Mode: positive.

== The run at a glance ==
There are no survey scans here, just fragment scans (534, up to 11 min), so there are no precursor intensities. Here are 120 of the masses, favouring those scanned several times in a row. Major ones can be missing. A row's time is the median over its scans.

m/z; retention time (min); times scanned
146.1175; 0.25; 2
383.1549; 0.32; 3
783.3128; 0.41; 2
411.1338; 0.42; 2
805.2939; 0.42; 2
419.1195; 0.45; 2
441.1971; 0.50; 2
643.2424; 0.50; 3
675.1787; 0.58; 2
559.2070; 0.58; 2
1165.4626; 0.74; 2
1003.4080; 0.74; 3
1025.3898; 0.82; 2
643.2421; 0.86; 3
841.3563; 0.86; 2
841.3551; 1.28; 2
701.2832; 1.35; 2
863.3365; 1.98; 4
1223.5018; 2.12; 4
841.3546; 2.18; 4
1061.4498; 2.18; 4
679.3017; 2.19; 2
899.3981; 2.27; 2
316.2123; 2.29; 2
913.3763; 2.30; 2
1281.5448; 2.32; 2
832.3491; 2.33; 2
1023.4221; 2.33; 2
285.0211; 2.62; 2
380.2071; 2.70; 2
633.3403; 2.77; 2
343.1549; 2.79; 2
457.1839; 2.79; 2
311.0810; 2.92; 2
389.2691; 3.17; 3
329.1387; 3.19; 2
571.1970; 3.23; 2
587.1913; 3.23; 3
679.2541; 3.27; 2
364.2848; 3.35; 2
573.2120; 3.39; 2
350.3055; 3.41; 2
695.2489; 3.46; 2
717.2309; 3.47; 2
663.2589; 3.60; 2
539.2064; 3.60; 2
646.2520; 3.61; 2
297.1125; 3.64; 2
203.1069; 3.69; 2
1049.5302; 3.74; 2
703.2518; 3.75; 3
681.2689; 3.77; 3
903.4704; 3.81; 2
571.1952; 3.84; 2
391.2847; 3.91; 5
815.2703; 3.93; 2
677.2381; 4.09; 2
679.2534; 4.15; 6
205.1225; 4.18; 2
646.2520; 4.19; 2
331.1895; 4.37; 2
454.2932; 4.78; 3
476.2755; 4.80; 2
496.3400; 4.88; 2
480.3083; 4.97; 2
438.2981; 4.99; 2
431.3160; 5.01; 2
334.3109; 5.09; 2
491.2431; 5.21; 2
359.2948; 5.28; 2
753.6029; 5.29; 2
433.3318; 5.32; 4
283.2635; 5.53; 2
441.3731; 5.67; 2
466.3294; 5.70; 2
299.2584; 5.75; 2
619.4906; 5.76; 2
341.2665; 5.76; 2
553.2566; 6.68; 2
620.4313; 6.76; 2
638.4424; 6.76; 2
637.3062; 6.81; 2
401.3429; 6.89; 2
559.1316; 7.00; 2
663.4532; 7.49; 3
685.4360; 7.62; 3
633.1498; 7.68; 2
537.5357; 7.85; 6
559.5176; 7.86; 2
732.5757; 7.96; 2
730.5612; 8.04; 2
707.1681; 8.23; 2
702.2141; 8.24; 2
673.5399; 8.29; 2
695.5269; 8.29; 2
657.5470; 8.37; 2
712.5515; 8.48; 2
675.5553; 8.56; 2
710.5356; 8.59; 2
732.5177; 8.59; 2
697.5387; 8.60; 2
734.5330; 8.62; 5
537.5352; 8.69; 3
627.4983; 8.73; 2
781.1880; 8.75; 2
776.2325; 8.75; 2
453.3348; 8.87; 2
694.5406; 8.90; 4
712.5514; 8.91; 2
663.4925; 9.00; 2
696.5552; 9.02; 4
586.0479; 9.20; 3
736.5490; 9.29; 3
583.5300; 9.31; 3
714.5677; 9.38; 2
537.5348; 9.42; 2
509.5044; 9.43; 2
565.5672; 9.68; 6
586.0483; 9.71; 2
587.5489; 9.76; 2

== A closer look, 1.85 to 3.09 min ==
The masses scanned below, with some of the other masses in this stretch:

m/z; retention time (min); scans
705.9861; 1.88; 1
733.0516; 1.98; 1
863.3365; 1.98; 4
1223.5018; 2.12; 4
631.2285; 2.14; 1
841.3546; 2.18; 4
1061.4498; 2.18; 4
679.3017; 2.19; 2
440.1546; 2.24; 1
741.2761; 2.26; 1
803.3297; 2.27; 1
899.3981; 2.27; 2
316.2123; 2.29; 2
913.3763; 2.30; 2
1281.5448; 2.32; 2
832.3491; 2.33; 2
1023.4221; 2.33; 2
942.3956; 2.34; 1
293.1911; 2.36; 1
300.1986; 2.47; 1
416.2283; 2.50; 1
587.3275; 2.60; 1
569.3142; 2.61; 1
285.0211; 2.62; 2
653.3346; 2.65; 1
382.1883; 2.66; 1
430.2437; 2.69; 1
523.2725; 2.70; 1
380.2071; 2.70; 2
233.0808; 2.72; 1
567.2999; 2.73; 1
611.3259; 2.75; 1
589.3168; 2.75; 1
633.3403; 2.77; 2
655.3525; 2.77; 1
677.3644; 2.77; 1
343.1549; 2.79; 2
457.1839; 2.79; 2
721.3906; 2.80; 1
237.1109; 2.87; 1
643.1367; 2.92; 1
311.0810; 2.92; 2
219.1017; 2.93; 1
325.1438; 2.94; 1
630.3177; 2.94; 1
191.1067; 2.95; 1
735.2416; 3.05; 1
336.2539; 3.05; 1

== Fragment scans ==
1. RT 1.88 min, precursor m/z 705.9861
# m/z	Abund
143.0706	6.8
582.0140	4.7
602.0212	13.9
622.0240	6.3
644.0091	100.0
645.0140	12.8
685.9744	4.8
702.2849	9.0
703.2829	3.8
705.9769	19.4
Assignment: Low-mass fragments fit 143.0706 C7H11O3+. No confident formula. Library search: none.

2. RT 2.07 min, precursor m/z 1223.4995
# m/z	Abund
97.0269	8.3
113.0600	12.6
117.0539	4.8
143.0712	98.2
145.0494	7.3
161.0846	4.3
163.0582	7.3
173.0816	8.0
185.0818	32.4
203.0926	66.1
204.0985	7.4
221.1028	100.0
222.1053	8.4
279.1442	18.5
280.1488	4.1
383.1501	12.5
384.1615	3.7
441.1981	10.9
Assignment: Low-mass fragments fit 145.0494 C6H9O4+, 113.0600 C6H9O2+. No confident formula. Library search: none.

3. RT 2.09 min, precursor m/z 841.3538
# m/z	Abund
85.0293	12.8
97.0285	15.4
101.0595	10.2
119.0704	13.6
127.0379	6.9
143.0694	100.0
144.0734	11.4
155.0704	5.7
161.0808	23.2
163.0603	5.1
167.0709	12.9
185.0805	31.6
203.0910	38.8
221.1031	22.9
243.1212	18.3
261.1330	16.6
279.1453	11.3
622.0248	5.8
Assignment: Low-mass fragments fit 163.0603 C6H11O5+, 161.0808 C7H13O4+, 155.0704 C8H11O3+, 119.0704 C5H11O3+, 101.0595 C5H9O2+, 97.0285 C5H5O2+. No confident formula. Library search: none.

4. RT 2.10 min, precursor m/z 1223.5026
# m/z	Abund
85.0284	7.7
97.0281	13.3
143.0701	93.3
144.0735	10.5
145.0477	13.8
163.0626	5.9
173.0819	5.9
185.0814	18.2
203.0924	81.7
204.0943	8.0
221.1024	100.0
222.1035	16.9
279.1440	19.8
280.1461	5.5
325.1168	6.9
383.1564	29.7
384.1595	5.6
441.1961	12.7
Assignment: Low-mass fragments fit 173.0819 C9H9N4+, 143.0701 C7H11O3+, 97.0281 C5H5O2+, 85.0284 C4H5O2+. No confident formula. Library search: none.

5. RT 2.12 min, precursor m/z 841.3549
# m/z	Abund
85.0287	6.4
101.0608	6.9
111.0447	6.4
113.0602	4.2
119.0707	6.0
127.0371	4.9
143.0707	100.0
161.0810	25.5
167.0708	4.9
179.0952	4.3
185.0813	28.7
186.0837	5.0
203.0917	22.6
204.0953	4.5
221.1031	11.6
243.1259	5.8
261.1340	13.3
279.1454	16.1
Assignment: Low-mass fragments fit 161.0810 C7H13O4+, 143.0707 C7H11O3+, 119.0707 C5H11O3+, 85.0287 C4H5O2+. No confident formula. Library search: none.

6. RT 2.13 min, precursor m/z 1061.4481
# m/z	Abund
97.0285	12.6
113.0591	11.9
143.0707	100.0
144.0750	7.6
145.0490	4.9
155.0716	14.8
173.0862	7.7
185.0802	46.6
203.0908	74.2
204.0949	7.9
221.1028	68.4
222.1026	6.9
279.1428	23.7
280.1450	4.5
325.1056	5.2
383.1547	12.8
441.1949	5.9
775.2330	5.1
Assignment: Low-mass fragments fit 143.0707 C7H11O3+, 97.0285 C5H5O2+. No confident formula. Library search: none.

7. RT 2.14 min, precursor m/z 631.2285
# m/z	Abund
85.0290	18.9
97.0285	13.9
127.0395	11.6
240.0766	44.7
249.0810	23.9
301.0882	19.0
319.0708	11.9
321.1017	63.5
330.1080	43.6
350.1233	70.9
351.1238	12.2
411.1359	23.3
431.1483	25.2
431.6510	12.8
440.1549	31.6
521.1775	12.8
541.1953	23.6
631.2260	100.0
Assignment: Low-mass fragments fit 127.0395 C6H7O3+, 97.0285 C5H5O2+. No confident formula. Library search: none.

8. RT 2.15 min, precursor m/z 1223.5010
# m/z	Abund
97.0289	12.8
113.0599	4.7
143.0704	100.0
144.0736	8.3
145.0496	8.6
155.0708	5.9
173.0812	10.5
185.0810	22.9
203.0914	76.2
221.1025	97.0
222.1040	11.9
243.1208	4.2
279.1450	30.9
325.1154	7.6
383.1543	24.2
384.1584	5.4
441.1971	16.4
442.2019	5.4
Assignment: Low-mass fragments fit 173.0812 C8H13O4+, 155.0708 C8H11O3+, 145.0496 C6H9O4+, 143.0704 C7H11O3+, 97.0289 C5H5O2+. No confident formula. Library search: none.

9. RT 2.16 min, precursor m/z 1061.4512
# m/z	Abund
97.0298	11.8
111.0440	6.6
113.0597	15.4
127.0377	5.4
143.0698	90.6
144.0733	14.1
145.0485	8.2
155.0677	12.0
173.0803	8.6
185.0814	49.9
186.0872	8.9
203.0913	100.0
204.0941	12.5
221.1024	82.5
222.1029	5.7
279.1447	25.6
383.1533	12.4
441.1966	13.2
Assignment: Low-mass fragments fit 113.0597 C6H9O2+, 111.0440 C6H7O2+. No confident formula. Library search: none.

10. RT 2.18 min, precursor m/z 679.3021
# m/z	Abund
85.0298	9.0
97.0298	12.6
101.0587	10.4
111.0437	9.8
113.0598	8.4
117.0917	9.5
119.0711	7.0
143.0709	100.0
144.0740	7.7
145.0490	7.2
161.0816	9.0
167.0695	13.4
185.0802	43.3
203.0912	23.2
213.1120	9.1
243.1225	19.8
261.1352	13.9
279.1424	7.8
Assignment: Best ion formula, uncertain: C27H51O19+.
Annotated peaks: 111.0437 C6H7O2+; 113.0598 C6H9O2+; 117.0917 C6H13O2+; 119.0711 C5H11O3+; 143.0709 C7H11O3+; 145.0490 C6H9O4+; 161.0816 C7H13O4+; 167.0695 C9H11O3+; 185.0802 C9H13O4+; 203.0912 C9H15O5+; 213.1120 C11H17O4+; 243.1225 C12H19O5+

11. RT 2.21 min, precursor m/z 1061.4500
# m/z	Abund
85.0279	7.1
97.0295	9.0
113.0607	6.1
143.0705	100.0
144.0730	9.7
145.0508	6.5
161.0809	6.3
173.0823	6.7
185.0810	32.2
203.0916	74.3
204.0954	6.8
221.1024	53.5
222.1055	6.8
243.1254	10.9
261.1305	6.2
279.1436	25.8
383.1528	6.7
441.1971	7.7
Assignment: Low-mass fragments fit 173.0823 C9H9N4+, 161.0809 C7H13O4+, 145.0508 C7H5N4+, 143.0705 C7H11O3+. No confident formula. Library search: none.

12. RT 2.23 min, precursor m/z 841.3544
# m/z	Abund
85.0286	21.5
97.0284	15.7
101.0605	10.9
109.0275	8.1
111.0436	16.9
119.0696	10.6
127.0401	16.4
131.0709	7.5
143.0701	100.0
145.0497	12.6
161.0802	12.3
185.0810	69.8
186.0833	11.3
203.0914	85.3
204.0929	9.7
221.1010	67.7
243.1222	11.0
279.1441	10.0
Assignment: Low-mass fragments fit 145.0497 C6H9O4+, 143.0701 C7H11O3+, 97.0284 C5H5O2+, 85.0286 C4H5O2+. No confident formula. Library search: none.

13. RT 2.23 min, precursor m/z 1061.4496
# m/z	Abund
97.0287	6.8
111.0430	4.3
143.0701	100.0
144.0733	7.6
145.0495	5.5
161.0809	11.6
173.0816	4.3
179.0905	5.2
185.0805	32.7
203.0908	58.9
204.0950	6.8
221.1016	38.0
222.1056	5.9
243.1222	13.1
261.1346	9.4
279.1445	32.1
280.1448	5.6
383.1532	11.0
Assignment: Low-mass fragments fit 161.0809 C7H13O4+, 145.0495 C6H9O4+, 143.0701 C7H11O3+, 97.0287 C5H5O2+. No confident formula. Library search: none.

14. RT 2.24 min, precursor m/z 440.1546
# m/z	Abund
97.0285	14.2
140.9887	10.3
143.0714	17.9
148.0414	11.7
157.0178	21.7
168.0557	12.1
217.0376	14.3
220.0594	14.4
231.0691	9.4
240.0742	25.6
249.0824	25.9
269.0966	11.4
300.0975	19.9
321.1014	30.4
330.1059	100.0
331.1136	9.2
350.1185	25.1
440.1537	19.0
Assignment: Low-mass fragments fit 168.0557 C10H6N3+, 97.0285 C5H5O2+. No confident formula. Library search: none.

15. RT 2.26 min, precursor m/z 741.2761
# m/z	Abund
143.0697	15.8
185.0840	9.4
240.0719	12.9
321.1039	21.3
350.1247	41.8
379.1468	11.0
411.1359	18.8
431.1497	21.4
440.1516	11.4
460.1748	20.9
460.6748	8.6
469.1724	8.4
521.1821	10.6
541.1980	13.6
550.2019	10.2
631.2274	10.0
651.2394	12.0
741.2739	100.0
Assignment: No confident formula. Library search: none.

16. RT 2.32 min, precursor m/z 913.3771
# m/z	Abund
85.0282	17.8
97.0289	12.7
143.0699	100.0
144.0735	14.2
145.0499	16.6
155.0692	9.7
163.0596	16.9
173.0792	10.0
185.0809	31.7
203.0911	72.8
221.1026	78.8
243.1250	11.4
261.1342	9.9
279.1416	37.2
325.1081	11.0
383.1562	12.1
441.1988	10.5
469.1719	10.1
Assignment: Low-mass fragments fit 145.0499 C6H9O4+, 143.0699 C7H11O3+, 97.0289 C5H5O2+, 85.0282 C4H5O2+. No confident formula. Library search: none.

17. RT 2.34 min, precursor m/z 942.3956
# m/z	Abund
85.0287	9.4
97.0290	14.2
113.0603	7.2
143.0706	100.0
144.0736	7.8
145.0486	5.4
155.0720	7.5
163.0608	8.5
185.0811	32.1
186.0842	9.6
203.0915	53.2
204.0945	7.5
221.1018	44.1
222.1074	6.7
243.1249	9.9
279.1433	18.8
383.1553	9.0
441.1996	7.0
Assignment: Low-mass fragments fit 143.0706 C7H11O3+, 85.0287 C4H5O2+. No confident formula. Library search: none.

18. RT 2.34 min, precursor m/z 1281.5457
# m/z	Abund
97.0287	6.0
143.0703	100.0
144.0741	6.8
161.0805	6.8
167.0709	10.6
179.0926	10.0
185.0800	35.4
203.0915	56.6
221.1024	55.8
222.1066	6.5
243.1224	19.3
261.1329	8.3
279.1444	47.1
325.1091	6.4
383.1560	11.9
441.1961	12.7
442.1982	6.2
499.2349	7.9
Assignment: Low-mass fragments fit 143.0703 C7H11O3+, 97.0287 C5H5O2+. No confident formula. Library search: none.

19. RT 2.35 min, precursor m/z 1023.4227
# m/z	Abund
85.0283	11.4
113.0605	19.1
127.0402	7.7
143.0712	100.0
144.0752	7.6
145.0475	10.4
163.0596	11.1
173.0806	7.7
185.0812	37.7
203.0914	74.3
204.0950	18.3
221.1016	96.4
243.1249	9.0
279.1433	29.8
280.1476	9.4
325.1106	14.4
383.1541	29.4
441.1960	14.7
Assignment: Low-mass fragments fit 85.0283 C4H5O2+. No confident formula. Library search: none.

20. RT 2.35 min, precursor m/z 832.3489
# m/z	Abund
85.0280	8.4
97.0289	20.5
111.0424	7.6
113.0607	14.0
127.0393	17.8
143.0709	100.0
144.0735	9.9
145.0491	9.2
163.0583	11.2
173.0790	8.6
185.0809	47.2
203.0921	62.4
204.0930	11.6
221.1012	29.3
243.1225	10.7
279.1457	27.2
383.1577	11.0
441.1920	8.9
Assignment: Low-mass fragments fit 127.0393 C6H7O3+, 97.0289 C5H5O2+, 85.0280 C4H5O2+. No confident formula. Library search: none.

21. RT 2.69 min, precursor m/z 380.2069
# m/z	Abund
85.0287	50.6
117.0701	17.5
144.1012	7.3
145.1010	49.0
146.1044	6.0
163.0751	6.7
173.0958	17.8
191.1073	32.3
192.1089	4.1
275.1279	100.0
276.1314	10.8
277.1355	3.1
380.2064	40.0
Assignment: Composition C20H30NO6+; not identified further.
Annotated peaks: 85.0287 C4H5O2+; 117.0701 C9H9+; 144.1012 C7H14NO2+; 145.1010 C11H13+; 163.0751 C10H11O2+; 173.0958 C12H13O+; 191.1073 C12H15O2+; 275.1279 C16H19O4+; 380.2064 C20H30NO6+ (precursor)

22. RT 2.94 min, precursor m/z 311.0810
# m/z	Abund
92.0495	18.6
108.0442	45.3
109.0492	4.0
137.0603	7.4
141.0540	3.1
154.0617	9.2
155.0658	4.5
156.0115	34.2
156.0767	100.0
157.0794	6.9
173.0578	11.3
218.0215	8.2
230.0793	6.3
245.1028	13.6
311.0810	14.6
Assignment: [M+H]+ of C12H14N4O4S, probably Sulfadimethoxine, COc1cc(NS(=O)(=O)c2ccc(N)cc2)nc(OC)n1.
Candidates for C12H14N4O4S [M+H]+, with the chance of each: 78% Sulfadimethoxine, COc1cc(NS(=O)(=O)c2ccc(N)cc2)nc(OC)n1; 9% sulphamoprine, COc1cc(OC)nc(NS(=O)(=O)c2ccc(N)cc2)n1; 5% Sulfadoxine, COc1ncnc(NS(=O)(=O)c2ccc(N)cc2)c1OC; 8% other
Annotated peaks: 92.0495 C6H6N+ from *c1ccc(N)cc1; 108.0442 C6H6NO+; 137.0603 C8H9O2+; 154.0617 C6H8N3O2+ from *Nc1cc(OC)nc(OC)n1; 156.0115 C6H6NO2S+ from *S(=O)(=O)c1ccc(N)cc1; 156.0767 C6H10N3O2+ from *Nc1cc(OC)nc(OC)n1; 173.0578 C9H7N3O+•; 245.1028 C12H13N4O2+ (H2O2S lost); 311.0810 C12H15N4O4S+ (precursor)

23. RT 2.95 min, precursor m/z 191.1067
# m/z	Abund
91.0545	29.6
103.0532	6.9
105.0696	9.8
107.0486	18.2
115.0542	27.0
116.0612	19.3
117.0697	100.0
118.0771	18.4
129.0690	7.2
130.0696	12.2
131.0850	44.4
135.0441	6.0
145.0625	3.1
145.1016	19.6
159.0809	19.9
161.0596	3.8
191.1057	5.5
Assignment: Composition C12H15O2+; not identified further.
Annotated peaks: 91.0545 C7H7+; 105.0696 C8H9+ (C4H6O2 lost); 107.0486 C7H7O+ (C5H8O lost); 115.0542 C9H7+ (C3H8O2 lost); 116.0612 C9H8+•; 117.0697 C9H9+ (C3H6O2 lost); 118.0771 C9H10+•; 129.0690 C10H9+ (C2H6O2 lost); 131.0850 C10H11+ (C2H4O2 lost); 135.0441 C8H7O2+ (C4H8 lost); 145.1016 C11H13+ (CH2O2 lost); 159.0809 C11H11O+ (CH4O lost); 191.1057 C12H15O2+ (precursor)

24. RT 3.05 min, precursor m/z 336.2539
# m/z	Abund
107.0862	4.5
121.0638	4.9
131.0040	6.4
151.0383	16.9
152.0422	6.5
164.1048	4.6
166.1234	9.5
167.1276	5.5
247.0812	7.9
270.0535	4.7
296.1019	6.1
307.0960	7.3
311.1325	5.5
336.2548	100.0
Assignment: Composition C20H34NO3+; not identified further.

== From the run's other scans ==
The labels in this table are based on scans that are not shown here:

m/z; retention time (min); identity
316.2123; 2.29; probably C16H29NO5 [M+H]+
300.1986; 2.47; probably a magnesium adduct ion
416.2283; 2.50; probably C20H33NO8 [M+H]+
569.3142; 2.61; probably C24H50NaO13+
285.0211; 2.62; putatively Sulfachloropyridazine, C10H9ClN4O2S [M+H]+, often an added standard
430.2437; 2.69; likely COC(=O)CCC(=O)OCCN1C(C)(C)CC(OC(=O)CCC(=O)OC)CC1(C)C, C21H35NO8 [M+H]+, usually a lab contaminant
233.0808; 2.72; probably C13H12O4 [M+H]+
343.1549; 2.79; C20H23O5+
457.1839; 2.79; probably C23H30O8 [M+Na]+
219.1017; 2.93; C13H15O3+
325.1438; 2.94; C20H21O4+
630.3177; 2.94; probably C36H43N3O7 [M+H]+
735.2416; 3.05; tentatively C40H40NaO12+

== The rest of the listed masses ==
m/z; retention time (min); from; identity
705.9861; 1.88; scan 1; no label
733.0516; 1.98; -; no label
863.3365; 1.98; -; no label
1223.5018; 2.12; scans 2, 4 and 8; no label
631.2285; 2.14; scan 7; no label
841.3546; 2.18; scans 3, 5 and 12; no label
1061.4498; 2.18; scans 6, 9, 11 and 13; no label
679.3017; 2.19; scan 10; tentatively C27H51O19+
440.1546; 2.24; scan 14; no label
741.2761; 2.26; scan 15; no label
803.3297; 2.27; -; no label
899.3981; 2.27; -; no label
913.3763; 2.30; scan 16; no label
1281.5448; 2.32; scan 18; no label
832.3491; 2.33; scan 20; no label
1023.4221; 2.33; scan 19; no label
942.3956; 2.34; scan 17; no label
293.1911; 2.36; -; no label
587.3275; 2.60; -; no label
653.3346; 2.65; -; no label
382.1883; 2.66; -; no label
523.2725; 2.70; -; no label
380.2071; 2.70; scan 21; C20H30NO6+
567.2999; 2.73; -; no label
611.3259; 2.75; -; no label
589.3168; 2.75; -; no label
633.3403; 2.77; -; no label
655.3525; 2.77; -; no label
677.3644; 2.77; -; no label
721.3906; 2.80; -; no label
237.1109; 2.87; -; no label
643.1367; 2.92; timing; probably [2M+Na]+ of the molecule that gives 311.0810 (likely Sulfadimethoxine), often an added standard
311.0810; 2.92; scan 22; likely Sulfadimethoxine, C12H14N4O4S [M+H]+, often an added standard
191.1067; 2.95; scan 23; C12H15O2+
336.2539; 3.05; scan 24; probably C20H34NO3+

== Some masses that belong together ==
- At 2.92 min, 2 masses probably come from one molecule, likely Sulfadimethoxine (C12H14N4O4S), often an added standard: 311.0810 [M+H]+ and 643.1367 [2M+Na]+.